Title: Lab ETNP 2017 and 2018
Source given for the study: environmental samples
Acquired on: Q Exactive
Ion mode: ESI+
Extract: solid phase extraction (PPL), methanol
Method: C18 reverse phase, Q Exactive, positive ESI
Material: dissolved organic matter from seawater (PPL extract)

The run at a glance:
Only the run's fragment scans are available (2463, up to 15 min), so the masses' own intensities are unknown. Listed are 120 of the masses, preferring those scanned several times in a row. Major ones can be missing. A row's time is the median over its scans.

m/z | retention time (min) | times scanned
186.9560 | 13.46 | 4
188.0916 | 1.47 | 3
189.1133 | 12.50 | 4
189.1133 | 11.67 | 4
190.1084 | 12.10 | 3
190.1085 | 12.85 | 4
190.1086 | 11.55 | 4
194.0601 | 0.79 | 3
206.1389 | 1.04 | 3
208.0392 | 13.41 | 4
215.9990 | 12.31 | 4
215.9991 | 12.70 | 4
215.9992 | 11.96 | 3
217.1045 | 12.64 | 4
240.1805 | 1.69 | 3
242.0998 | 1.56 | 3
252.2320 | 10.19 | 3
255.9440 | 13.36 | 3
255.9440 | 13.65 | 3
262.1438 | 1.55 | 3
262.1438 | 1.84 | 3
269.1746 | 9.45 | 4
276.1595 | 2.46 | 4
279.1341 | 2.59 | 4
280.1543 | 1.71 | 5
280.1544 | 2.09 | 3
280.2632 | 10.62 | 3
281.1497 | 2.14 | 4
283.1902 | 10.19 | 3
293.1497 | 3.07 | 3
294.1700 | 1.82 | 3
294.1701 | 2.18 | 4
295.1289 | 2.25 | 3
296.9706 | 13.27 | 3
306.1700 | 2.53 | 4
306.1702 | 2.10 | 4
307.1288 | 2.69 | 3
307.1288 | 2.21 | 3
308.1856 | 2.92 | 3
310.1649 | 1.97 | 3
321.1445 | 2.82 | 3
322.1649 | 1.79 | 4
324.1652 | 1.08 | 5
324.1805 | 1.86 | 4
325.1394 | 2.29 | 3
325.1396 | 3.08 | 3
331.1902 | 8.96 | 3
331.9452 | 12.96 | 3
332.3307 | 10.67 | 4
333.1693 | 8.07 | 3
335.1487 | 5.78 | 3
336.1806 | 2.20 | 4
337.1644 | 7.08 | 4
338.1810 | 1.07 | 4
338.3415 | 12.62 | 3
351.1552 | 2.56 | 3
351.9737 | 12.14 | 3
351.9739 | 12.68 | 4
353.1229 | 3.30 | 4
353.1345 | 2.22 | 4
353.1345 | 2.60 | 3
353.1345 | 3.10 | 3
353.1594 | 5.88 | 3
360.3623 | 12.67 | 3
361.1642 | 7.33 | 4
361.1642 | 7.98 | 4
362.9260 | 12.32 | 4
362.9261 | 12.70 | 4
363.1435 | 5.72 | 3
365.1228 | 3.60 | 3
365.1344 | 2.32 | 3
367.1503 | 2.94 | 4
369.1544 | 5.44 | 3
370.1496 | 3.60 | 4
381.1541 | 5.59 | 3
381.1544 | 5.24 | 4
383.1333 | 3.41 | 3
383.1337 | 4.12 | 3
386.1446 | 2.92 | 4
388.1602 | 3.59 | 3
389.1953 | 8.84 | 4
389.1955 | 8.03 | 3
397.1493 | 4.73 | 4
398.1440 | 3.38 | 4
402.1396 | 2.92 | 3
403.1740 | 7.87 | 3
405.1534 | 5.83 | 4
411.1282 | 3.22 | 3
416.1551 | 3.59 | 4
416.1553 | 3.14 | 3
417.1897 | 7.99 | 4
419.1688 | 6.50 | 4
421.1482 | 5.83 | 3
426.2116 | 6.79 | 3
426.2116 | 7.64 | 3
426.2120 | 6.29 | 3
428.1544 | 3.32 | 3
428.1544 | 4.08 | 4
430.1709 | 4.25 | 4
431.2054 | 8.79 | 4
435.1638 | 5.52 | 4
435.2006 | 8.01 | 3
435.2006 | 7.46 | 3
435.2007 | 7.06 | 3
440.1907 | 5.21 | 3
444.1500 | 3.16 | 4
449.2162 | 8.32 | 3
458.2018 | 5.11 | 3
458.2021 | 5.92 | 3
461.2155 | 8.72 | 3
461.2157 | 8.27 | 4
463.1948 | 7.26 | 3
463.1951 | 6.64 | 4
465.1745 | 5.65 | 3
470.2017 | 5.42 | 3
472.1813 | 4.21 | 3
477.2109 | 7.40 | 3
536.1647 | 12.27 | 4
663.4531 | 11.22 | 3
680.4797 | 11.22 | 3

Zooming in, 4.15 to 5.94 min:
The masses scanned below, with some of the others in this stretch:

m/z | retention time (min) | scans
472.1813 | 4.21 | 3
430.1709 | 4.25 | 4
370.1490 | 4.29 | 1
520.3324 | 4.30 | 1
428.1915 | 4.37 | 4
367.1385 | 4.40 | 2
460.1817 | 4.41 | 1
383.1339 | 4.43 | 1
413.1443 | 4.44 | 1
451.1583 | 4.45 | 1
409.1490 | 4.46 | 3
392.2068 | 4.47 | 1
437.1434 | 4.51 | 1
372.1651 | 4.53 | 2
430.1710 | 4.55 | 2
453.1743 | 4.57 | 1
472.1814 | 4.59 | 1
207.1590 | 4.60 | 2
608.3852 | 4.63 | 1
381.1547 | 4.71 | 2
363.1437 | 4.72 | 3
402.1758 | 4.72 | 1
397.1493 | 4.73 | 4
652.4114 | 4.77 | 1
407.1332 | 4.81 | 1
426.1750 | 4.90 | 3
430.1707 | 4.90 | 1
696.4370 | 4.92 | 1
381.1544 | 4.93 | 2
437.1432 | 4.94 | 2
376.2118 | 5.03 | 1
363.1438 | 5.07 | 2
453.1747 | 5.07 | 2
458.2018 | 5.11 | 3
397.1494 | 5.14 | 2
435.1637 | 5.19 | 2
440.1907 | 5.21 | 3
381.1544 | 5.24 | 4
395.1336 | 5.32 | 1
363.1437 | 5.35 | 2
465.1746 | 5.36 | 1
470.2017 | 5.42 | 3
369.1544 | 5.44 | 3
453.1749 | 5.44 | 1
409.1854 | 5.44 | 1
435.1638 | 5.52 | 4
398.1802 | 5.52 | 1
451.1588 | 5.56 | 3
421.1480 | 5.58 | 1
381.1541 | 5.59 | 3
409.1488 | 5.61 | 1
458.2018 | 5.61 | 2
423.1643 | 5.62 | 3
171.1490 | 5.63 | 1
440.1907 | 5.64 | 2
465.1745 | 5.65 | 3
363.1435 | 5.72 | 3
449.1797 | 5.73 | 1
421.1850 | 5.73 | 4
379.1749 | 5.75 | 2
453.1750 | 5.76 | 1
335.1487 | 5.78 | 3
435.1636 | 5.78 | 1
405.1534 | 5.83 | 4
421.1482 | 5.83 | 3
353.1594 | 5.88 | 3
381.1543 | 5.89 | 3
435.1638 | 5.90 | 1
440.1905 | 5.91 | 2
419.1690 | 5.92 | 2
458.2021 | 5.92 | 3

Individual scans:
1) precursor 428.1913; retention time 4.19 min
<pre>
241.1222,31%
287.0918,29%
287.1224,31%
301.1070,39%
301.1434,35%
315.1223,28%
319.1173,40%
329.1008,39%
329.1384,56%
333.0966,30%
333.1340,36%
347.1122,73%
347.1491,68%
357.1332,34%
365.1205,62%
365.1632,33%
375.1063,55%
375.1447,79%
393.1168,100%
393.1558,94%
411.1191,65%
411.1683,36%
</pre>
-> Ion C20H30NO9+, likely [M+NH4]+ of C20H26O9; structure open.
Peak assignments:
  301.1070: C17H17O5+
  301.1434: C18H21O4+
  315.1223: C18H19O5+
  319.1173: C17H19O6+
  329.1384: C19H21O5+
  333.0966: C17H17O7+
  333.1340: C18H21O6+
  347.1122: C18H19O7+
  347.1491: C19H23O6+
  357.1332: C20H21O6+
  375.1447: C20H23O7+

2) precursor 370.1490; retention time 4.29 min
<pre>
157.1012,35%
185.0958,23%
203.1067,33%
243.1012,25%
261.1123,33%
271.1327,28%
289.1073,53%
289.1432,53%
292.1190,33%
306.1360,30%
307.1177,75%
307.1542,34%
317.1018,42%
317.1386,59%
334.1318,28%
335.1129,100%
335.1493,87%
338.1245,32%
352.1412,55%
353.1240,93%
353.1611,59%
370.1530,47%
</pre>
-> Ion C17H24NO8+, likely [M+NH4]+ of C17H20O8; structure open.
Peak assignments:
  157.1012: C12H13+
  185.0958: C13H13O+
  203.1067: C13H15O2+
  243.1012: C15H15O3+
  261.1123: C15H17O4+
  289.1073: C16H17O5+
  307.1177: C16H19O6+
  317.1018: C17H17O6+
  335.1129: C17H19O7+
  353.1240: C17H21O8+
  370.1530: C17H24NO8+ (precursor)

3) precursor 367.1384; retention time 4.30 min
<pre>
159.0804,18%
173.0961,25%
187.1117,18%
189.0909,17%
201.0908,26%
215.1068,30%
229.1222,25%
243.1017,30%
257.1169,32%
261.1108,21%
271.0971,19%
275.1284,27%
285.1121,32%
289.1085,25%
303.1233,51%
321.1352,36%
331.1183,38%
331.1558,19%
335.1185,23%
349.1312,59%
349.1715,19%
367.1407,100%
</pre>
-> Ion C18H23O8+, likely [M+H]+ of C18H22O8; structure open.
Peak assignments:
  159.0804: C11H11O+
  173.0961: C12H13O+
  187.1117: C13H15O+
  189.0909: C12H13O2+
  201.0908: C13H13O2+
  215.1068: C14H15O2+
  229.1222: C15H17O2+
  243.1017: C15H15O3+
  257.1169: C16H17O3+
  271.0971: C16H15O4+
  275.1284: C16H19O4+
  285.1121: C17H17O4+
  303.1233: C17H19O5+
  331.1183: C18H19O6+
  367.1407: C18H23O8+ (precursor)

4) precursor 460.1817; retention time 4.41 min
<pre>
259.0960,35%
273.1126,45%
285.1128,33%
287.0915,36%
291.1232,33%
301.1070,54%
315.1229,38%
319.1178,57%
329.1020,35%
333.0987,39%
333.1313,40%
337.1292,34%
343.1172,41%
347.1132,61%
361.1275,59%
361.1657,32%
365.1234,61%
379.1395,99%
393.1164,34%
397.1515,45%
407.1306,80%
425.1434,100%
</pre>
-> The ion is C20H30NO11+.
Peak assignments:
  285.1128: C17H17O4+
  291.1232: C16H19O5+
  301.1070: C17H17O5+
  315.1229: C18H19O5+
  319.1178: C17H19O6+
  329.1020: C18H17O6+
  343.1172: C19H19O6+
  347.1132: C18H19O7+
  361.1275: C19H21O7+
  365.1234: C18H21O8+
  379.1395: C19H23O8+
  425.1434: C20H25O10+

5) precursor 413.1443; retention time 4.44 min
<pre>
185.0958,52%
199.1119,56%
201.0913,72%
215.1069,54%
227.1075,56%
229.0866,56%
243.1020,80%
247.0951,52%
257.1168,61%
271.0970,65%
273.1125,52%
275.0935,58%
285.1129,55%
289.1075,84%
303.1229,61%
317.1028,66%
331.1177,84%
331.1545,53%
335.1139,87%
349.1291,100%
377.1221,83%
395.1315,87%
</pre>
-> The ion is C19H25O10+.
Peak assignments:
  185.0958: C13H13O+
  199.1119: C14H15O+
  201.0913: C13H13O2+
  215.1069: C14H15O2+
  227.1075: C15H15O2+
  229.0866: C14H13O3+
  243.1020: C15H15O3+
  257.1168: C16H17O3+
  271.0970: C16H15O4+
  273.1125: C16H17O4+
  285.1129: C17H17O4+
  289.1075: C16H17O5+
  303.1229: C17H19O5+
  317.1028: C17H17O6+
  331.1177: C18H19O6+
  349.1291: C18H21O7+
  377.1221: C19H21O8+

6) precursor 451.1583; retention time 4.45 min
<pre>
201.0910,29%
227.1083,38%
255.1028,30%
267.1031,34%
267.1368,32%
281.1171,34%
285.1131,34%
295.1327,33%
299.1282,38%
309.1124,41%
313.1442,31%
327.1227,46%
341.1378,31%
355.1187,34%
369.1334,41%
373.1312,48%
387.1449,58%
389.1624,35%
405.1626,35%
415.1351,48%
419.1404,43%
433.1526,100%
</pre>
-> No confident formula. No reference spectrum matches.

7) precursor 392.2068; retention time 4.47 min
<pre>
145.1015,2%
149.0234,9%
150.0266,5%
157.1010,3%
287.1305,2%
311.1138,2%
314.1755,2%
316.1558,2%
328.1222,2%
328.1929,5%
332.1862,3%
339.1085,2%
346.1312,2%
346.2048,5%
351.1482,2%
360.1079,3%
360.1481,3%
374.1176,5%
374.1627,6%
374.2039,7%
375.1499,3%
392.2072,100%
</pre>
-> Ion formula probably C21H30NO6+. This scan alone may not settle the call.

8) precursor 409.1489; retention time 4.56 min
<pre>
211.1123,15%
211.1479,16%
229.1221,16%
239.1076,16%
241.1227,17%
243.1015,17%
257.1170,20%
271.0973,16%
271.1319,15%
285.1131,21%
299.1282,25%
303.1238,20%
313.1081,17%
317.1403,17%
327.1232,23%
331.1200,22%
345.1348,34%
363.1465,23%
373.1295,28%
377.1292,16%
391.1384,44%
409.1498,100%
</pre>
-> Ion C20H25O9+, likely [M+H]+ of C20H24O9; structure open.
Peak assignments:
  211.1123: C15H15O+
  211.1479: C16H19+
  229.1221: C15H17O2+
  239.1076: C16H15O2+
  241.1227: C16H17O2+
  243.1015: C15H15O3+
  257.1170: C16H17O3+
  271.0973: C16H15O4+
  271.1319: C17H19O3+
  285.1131: C17H17O4+
  299.1282: C18H19O4+
  327.1232: C19H19O5+
  391.1384: C20H23O8+
  409.1498: C20H25O9+ (precursor)
Chance of each structure for C20H24O9 [M+H]+:
  CC1C(=O)OC2C(O)C34C5CC(C(C)(C)C)C36CC(=O)OC6OC4(C(=O)O5)C12O (15%)
  Eurycomanone, C=C1C(O)C2(O)OCC34C(CC5C(C)=CC(=O)C(O)C5(C)C23)OC(=O)C(O)C14O (11%)
  CC1=CC(=O)C(O)C2(C)C1CC1OC(=O)C(O)C3(O)C(C)C4(O)C(=O)OCC13C42 (3%)
  none of these (71%)

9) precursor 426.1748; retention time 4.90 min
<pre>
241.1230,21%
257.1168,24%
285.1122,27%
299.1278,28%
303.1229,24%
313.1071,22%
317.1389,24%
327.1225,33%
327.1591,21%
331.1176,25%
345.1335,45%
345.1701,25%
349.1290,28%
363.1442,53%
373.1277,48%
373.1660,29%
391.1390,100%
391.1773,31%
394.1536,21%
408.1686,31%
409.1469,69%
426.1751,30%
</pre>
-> Ion C20H28NO9+, likely [M+NH4]+ of C20H24O9; structure open.
Peak assignments:
  241.1230: C16H17O2+
  257.1168: C16H17O3+
  285.1122: C17H17O4+
  299.1278: C18H19O4+
  303.1229: C17H19O5+
  313.1071: C18H17O5+
  317.1389: C18H21O5+
  327.1225: C19H19O5+
  331.1176: C18H19O6+
  345.1335: C19H21O6+
  349.1290: C18H21O7+
  363.1442: C19H23O7+
  373.1277: C20H21O7+
  391.1390: C20H23O8+
  426.1751: C20H28NO9+ (precursor)

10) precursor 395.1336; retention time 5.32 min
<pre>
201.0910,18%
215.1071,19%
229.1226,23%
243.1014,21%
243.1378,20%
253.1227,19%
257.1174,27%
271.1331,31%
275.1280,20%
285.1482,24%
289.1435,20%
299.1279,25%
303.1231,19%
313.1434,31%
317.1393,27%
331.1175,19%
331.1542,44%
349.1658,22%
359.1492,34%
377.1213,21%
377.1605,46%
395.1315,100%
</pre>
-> Ion C19H23O9+, likely [M+H]+ of C19H22O9; structure open.
Peak assignments:
  201.0910: C13H13O2+
  215.1071: C14H15O2+
  229.1226: C15H17O2+
  243.1014: C15H15O3+
  243.1378: C16H19O2+
  253.1227: C17H17O2+
  257.1174: C16H17O3+
  271.1331: C17H19O3+
  275.1280: C16H19O4+
  289.1435: C17H21O4+
  299.1279: C18H19O4+
  303.1231: C17H19O5+
  317.1393: C18H21O5+
  331.1175: C18H19O6+
  395.1315: C19H23O9+ (precursor)

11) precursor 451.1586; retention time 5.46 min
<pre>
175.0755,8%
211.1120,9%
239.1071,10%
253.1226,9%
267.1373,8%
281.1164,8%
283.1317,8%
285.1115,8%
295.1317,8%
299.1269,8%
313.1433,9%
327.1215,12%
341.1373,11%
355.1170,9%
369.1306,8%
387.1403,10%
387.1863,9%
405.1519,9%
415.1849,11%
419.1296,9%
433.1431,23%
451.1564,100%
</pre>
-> Reads as calcium adduct ion (CaC16H31N2O10+).

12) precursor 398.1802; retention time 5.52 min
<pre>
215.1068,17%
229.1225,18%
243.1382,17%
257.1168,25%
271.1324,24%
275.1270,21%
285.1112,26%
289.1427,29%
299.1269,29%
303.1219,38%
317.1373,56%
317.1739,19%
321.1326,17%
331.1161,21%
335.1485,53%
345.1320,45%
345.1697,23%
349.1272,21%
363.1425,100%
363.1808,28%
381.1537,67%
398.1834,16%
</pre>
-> Ion C19H28NO8+, likely [M+NH4]+ of C19H24O8; structure open.
Peak assignments:
  215.1068: C14H15O2+
  229.1225: C15H17O2+
  243.1382: C16H19O2+
  257.1168: C16H17O3+
  271.1324: C17H19O3+
  275.1270: C16H19O4+
  285.1112: C17H17O4+
  289.1427: C17H21O4+
  299.1269: C18H19O4+
  303.1219: C17H19O5+
  321.1326: C17H21O6+
  335.1485: C18H23O6+
  349.1272: C18H21O7+
  381.1537: C19H25O8+
  398.1834: C19H28NO8+ (precursor)

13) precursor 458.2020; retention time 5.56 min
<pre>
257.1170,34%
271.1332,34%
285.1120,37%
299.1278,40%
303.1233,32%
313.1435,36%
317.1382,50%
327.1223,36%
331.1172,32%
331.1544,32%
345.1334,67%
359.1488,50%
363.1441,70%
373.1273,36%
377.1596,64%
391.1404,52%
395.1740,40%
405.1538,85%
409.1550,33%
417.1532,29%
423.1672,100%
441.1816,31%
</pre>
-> Ion C21H32NO10+, likely [M+NH4]+ of C21H28O10; structure open.
Peak assignments:
  299.1278: C18H19O4+
  313.1435: C19H21O4+
  317.1382: C18H21O5+
  327.1223: C19H19O5+
  331.1172: C18H19O6+
  331.1544: C19H23O5+
  345.1334: C19H21O6+
  359.1488: C20H23O6+
  363.1441: C19H23O7+
  373.1273: C20H21O7+
  377.1596: C20H25O7+
  405.1538: C21H25O8+

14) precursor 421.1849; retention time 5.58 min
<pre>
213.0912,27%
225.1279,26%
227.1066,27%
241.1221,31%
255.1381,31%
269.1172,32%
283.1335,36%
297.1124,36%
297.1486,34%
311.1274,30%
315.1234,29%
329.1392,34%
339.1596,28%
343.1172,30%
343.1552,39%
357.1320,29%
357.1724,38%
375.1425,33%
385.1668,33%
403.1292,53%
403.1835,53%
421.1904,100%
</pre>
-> Ion C22H29O8+, likely [M+H]+ of C22H28O8; structure open. This scan alone may not settle the call.
Peak assignments:
  213.0912: C14H13O2+
  225.1279: C16H17O+
  227.1066: C15H15O2+
  241.1221: C16H17O2+
  255.1381: C17H19O2+
  269.1172: C17H17O3+
  283.1335: C18H19O3+
  297.1486: C19H21O3+
  311.1274: C19H19O4+
  315.1234: C18H19O5+
  329.1392: C19H21O5+
  339.1596: C21H23O4+
  343.1172: C19H19O6+
  421.1904: C22H29O8+ (precursor)

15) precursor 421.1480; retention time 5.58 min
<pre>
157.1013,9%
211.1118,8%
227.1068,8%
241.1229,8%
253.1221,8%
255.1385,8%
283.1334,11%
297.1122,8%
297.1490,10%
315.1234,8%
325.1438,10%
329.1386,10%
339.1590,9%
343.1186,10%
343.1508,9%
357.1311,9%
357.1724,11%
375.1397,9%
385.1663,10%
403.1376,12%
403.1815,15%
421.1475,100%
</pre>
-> Ion formula probably C21H25O9+. This scan alone may not settle the call.
Peak assignments:
  157.1013: C12H13+
  211.1118: C15H15O+
  227.1068: C15H15O2+
  241.1229: C16H17O2+
  253.1221: C17H17O2+
  255.1385: C17H19O2+
  283.1334: C18H19O3+
  297.1122: C18H17O4+
  297.1490: C19H21O3+
  315.1234: C18H19O5+
  325.1438: C20H21O4+
  329.1386: C19H21O5+
  403.1376: C21H23O8+
  421.1475: C21H25O9+ (precursor)

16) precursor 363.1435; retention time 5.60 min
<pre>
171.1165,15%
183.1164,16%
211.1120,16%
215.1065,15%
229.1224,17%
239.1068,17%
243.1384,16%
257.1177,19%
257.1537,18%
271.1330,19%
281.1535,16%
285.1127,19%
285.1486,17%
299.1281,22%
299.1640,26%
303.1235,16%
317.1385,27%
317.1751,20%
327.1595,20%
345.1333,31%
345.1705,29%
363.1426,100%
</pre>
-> Ion C19H23O7+, likely [M+H]+ of C19H22O7; structure open.
Peak assignments:
  171.1165: C13H15+
  183.1164: C14H15+
  211.1120: C15H15O+
  215.1065: C14H15O2+
  229.1224: C15H17O2+
  239.1068: C16H15O2+
  243.1384: C16H19O2+
  257.1177: C16H17O3+
  257.1537: C17H21O2+
  271.1330: C17H19O3+
  285.1127: C17H17O4+
  285.1486: C18H21O3+
  299.1281: C18H19O4+
  303.1235: C17H19O5+
  317.1385: C18H21O5+
  345.1333: C19H21O6+
  363.1426: C19H23O7+ (precursor)

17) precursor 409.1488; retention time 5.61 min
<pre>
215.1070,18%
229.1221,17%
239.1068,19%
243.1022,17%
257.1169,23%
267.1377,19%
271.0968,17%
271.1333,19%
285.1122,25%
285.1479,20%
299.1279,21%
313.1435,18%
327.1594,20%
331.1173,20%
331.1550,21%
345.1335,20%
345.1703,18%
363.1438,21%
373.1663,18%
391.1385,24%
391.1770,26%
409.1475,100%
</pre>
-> Ion C20H25O9+, likely [M+H]+ of C20H24O9; structure open.
Peak assignments:
  215.1070: C14H15O2+
  229.1221: C15H17O2+
  239.1068: C16H15O2+
  243.1022: C15H15O3+
  257.1169: C16H17O3+
  267.1377: C18H19O2+
  271.0968: C16H15O4+
  271.1333: C17H19O3+
  285.1122: C17H17O4+
  285.1479: C18H21O3+
  299.1279: C18H19O4+
  313.1435: C19H21O4+
  331.1173: C18H19O6+
  331.1550: C19H23O5+
  345.1335: C19H21O6+
  363.1438: C19H23O7+
  391.1385: C20H23O8+
  409.1475: C20H25O9+ (precursor)

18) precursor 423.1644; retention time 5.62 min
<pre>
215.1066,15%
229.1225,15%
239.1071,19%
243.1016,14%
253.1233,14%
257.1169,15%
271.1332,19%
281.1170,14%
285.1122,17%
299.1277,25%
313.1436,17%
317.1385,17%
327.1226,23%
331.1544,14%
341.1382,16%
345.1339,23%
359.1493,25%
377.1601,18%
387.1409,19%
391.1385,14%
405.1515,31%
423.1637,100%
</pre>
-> Ion C21H27O9+, likely [M+H]+ of C21H26O9; structure open.
Peak assignments:
  215.1066: C14H15O2+
  229.1225: C15H17O2+
  239.1071: C16H15O2+
  243.1016: C15H15O3+
  253.1233: C17H17O2+
  257.1169: C16H17O3+
  271.1332: C17H19O3+
  281.1170: C18H17O3+
  285.1122: C17H17O4+
  299.1277: C18H19O4+
  313.1436: C19H21O4+
  317.1385: C18H21O5+
  327.1226: C19H19O5+
  331.1544: C19H23O5+
  341.1382: C20H21O5+
  345.1339: C19H21O6+
  359.1493: C20H23O6+
  377.1601: C20H25O7+
  391.1385: C20H23O8+
  423.1637: C21H27O9+ (precursor)

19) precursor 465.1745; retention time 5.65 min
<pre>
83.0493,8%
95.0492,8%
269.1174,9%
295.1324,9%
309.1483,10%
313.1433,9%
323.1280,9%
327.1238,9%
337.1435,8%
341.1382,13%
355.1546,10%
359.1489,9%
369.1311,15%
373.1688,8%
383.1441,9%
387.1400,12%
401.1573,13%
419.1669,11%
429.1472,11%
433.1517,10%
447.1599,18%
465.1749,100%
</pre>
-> Ion C23H29O10+, likely [M+H]+ of C23H28O10; structure open. This scan alone may not settle the call.
Peak assignments:
  83.0493: C5H7O+
  95.0492: C6H7O+
  269.1174: C17H17O3+
  295.1324: C19H19O3+
  309.1483: C20H21O3+
  313.1433: C19H21O4+
  323.1280: C20H19O4+
  337.1435: C21H21O4+
  341.1382: C20H21O5+
  355.1546: C21H23O5+
  359.1489: C20H23O6+
  465.1749: C23H29O10+ (precursor)

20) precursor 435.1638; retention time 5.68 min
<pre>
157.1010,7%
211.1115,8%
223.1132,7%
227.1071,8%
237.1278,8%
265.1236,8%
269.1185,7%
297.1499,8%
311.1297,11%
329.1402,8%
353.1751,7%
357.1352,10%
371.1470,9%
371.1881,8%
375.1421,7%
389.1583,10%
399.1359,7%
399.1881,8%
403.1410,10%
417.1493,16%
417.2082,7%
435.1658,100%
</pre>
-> Reads as metal adduct ion.

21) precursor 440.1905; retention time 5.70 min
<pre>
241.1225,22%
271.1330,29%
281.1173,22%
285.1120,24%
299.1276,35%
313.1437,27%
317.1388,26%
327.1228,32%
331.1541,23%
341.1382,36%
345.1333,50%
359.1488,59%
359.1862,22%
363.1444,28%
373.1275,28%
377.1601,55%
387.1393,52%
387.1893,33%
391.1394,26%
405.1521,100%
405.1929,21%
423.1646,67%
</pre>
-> The ion is C21H30NO9+.
Peak assignments:
  241.1225: C16H17O2+
  271.1330: C17H19O3+
  281.1173: C18H17O3+
  299.1276: C18H19O4+
  313.1437: C19H21O4+
  317.1388: C18H21O5+
  327.1228: C19H19O5+
  331.1541: C19H23O5+
  341.1382: C20H21O5+
  345.1333: C19H21O6+
  359.1488: C20H23O6+
  363.1444: C19H23O7+
  373.1275: C20H21O7+
  377.1601: C20H25O7+
  387.1893: C18H29NO8+•
  391.1394: C20H23O8+
  423.1646: C21H27O9+

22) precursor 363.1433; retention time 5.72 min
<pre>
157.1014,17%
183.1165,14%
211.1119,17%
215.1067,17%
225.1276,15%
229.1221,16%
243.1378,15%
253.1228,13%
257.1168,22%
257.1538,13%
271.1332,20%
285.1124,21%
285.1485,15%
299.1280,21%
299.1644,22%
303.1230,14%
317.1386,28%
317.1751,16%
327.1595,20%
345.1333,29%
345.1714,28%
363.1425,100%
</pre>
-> The ion is C19H23O7+.
Peak assignments:
  157.1014: C12H13+
  183.1165: C14H15+
  211.1119: C15H15O+
  215.1067: C14H15O2+
  225.1276: C16H17O+
  229.1221: C15H17O2+
  243.1378: C16H19O2+
  253.1228: C17H17O2+
  257.1168: C16H17O3+
  257.1538: C17H21O2+
  271.1332: C17H19O3+
  285.1124: C17H17O4+
  285.1485: C18H21O3+
  299.1280: C18H19O4+
  303.1230: C17H19O5+
  317.1386: C18H21O5+
  345.1333: C19H21O6+
  363.1425: C19H23O7+ (precursor)

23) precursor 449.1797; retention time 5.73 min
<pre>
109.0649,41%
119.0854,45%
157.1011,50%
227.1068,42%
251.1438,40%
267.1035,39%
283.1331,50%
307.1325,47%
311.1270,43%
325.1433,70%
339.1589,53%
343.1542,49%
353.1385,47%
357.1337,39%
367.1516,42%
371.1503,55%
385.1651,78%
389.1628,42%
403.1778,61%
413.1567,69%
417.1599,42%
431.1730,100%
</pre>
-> The ion is C23H29O9+. This scan alone may not settle the call.
Peak assignments:
  109.0649: C7H9O+
  119.0854: C9H11+
  157.1011: C12H13+
  227.1068: C15H15O2+
  251.1438: C18H19O+
  283.1331: C18H19O3+
  307.1325: C20H19O3+
  311.1270: C19H19O4+
  325.1433: C20H21O4+
  339.1589: C21H23O4+
  343.1542: C20H23O5+
  353.1385: C21H21O5+
  357.1337: C20H21O6+
  385.1651: C22H25O6+

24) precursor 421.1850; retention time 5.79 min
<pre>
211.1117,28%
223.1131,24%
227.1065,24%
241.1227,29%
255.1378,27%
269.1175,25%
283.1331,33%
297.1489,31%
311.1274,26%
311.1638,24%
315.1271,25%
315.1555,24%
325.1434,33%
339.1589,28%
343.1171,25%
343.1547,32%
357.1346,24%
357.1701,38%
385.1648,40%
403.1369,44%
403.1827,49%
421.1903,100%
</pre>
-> Ion C22H29O8+, likely [M+H]+ of C22H28O8; structure open.
Peak assignments:
  211.1117: C15H15O+
  227.1065: C15H15O2+
  241.1227: C16H17O2+
  255.1378: C17H19O2+
  269.1175: C17H17O3+
  283.1331: C18H19O3+
  297.1489: C19H21O3+
  311.1274: C19H19O4+
  311.1638: C20H23O3+
  325.1434: C20H21O4+
  339.1589: C21H23O4+
  343.1171: C19H19O6+
  343.1547: C20H23O5+
  357.1701: C21H25O5+
  385.1648: C22H25O6+
  421.1903: C22H29O8+ (precursor)

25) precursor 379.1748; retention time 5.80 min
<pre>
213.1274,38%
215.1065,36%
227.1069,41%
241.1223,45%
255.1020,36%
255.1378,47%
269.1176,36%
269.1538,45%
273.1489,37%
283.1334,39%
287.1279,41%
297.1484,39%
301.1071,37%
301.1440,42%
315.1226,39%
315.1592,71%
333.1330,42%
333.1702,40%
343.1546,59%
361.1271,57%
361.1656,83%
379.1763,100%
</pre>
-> Ion C20H27O7+, likely [M+H]+ of C20H26O7; structure open.
Peak assignments:
  213.1274: C15H17O+
  215.1065: C14H15O2+
  227.1069: C15H15O2+
  241.1223: C16H17O2+
  255.1378: C17H19O2+
  269.1176: C17H17O3+
  269.1538: C18H21O2+
  273.1489: C17H21O3+
  283.1334: C18H19O3+
  287.1279: C17H19O4+
  297.1484: C19H21O3+
  301.1071: C17H17O5+
  301.1440: C18H21O4+
  315.1226: C18H19O5+
  315.1592: C19H23O4+
  333.1330: C18H21O6+
  333.1702: C19H25O5+
  343.1546: C20H23O5+
  361.1656: C20H25O6+
  379.1763: C20H27O7+ (precursor)

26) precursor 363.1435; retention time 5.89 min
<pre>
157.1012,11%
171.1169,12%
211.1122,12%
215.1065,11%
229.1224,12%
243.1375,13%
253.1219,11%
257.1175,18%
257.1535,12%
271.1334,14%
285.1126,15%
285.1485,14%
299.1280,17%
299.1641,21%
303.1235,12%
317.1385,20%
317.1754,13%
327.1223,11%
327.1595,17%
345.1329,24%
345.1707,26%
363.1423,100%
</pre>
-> Ion C19H23O7+, likely [M+H]+ of C19H22O7; structure open.
Peak assignments:
  157.1012: C12H13+
  171.1169: C13H15+
  211.1122: C15H15O+
  215.1065: C14H15O2+
  229.1224: C15H17O2+
  243.1375: C16H19O2+
  253.1219: C17H17O2+
  257.1175: C16H17O3+
  257.1535: C17H21O2+
  271.1334: C17H19O3+
  285.1126: C17H17O4+
  285.1485: C18H21O3+
  299.1280: C18H19O4+
  303.1235: C17H19O5+
  317.1385: C18H21O5+
  327.1223: C19H19O5+
  345.1329: C19H21O6+
  363.1423: C19H23O7+ (precursor)

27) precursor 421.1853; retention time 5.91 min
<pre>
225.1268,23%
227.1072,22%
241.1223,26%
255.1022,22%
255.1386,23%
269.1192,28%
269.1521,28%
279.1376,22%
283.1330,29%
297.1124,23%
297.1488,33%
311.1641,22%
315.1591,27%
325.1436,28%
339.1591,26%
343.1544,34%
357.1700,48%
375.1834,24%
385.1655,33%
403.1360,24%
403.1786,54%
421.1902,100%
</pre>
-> Ion C22H29O8+, likely [M+H]+ of C22H28O8; structure open.
Peak assignments:
  225.1268: C16H17O+
  227.1072: C15H15O2+
  241.1223: C16H17O2+
  255.1022: C16H15O3+
  255.1386: C17H19O2+
  279.1376: C19H19O2+
  283.1330: C18H19O3+
  297.1488: C19H21O3+
  311.1641: C20H23O3+
  315.1591: C19H23O4+
  325.1436: C20H21O4+
  339.1591: C21H23O4+
  343.1544: C20H23O5+
  357.1700: C21H25O5+
  385.1655: C22H25O6+
  421.1902: C22H29O8+ (precursor)

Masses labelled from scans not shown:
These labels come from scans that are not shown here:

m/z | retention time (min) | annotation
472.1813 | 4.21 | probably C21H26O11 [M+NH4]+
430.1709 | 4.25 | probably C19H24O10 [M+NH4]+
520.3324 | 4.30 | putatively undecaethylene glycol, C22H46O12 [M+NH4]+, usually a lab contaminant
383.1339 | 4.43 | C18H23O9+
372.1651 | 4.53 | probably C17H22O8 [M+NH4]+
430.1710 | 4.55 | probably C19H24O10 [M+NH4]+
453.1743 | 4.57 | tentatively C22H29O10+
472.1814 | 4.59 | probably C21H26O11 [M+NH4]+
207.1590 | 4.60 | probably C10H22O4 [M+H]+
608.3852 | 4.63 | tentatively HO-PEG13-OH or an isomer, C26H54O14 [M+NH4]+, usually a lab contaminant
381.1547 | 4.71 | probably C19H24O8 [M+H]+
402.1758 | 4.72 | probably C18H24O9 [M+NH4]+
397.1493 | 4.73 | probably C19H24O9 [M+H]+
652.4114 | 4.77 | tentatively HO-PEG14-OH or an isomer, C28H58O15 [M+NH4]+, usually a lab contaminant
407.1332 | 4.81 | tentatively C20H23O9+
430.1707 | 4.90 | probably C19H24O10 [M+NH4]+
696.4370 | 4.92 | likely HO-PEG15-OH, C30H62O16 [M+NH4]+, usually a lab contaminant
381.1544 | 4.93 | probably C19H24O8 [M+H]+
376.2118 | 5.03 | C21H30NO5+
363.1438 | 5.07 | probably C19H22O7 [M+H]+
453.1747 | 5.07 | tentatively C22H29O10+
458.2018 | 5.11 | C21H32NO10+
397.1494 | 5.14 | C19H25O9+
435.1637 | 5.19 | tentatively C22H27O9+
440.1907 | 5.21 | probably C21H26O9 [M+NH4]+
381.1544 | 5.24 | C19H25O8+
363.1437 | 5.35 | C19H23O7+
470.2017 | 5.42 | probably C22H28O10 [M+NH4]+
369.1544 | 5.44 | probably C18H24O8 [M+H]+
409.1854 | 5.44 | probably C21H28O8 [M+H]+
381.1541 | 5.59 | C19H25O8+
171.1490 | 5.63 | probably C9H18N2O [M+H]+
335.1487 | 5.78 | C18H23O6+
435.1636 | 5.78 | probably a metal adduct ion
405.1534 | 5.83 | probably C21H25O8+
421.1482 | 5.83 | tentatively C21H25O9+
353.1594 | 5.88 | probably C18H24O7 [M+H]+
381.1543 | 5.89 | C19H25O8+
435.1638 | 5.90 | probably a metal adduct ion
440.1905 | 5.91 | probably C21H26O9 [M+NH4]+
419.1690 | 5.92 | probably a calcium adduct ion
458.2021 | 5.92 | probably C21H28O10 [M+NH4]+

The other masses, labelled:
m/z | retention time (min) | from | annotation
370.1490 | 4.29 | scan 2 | probably C17H20O8 [M+NH4]+
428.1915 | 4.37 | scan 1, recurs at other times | probably C20H26O9 [M+NH4]+ (perhaps background, or a peak's tail)
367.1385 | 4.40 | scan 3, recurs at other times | probably C18H22O8 [M+H]+ (perhaps background, or a peak's tail)
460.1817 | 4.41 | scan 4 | C20H30NO11+
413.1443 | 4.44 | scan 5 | C19H25O10+
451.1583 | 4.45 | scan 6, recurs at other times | unlabelled (perhaps background, or a peak's tail)
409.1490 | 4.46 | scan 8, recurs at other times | probably C20H24O9 [M+H]+ (perhaps background, or a peak's tail)
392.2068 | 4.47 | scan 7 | tentatively C21H30NO6+
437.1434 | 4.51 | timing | probably [M+H-H2O]+ of the molecule that gives 472.1814 (C21H26O11)
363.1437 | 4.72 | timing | probably [M+H-H2O]+ of the molecule that gives 381.1547 (C19H24O8)
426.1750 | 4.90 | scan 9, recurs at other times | probably C20H24O9 [M+NH4]+ (perhaps background, or a peak's tail)
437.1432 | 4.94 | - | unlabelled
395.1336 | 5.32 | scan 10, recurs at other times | probably C19H22O9 [M+H]+ (perhaps background, or a peak's tail)
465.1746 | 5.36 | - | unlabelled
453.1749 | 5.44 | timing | probably [M+H]+ of the molecule that gives 470.2017 (C22H28O10)
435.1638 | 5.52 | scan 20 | probably a metal adduct ion
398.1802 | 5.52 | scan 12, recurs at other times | probably C19H24O8 [M+NH4]+ (perhaps background, or a peak's tail)
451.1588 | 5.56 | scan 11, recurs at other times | probably a calcium adduct ion (perhaps background, or a peak's tail)
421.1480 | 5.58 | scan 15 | tentatively C21H25O9+
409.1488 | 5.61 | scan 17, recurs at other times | probably C20H24O9 [M+H]+ (perhaps background, or a peak's tail)
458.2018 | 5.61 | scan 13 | probably C21H28O10 [M+NH4]+
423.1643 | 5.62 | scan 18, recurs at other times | probably C21H26O9 [M+H]+ (perhaps background, or a peak's tail)
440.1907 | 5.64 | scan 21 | C21H30NO9+
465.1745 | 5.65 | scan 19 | probably C23H28O10 [M+H]+
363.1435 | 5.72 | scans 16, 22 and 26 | probably C19H22O7 [M+H]+
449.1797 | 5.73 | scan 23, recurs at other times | probably C23H29O9+ (perhaps background, or a peak's tail)
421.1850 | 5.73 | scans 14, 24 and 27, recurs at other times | probably C22H28O8 [M+H]+ (perhaps background, or a peak's tail)
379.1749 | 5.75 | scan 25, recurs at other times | probably C20H26O7 [M+H]+ (perhaps background, or a peak's tail)
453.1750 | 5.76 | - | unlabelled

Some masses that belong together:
- At 4.59 min, 2 masses probably come from one molecule, C21H26O11: 472.1814 [M+NH4]+ and 437.1434 [M+H-H2O]+.
- At 4.71 min, 2 masses probably come from one molecule, C19H24O8: 381.1547 [M+H]+ and 363.1437 [M+H-H2O]+.
- At 5.42 min, 2 masses probably come from one molecule, C22H28O10: 470.2017 [M+NH4]+ and 453.1749 [M+H]+.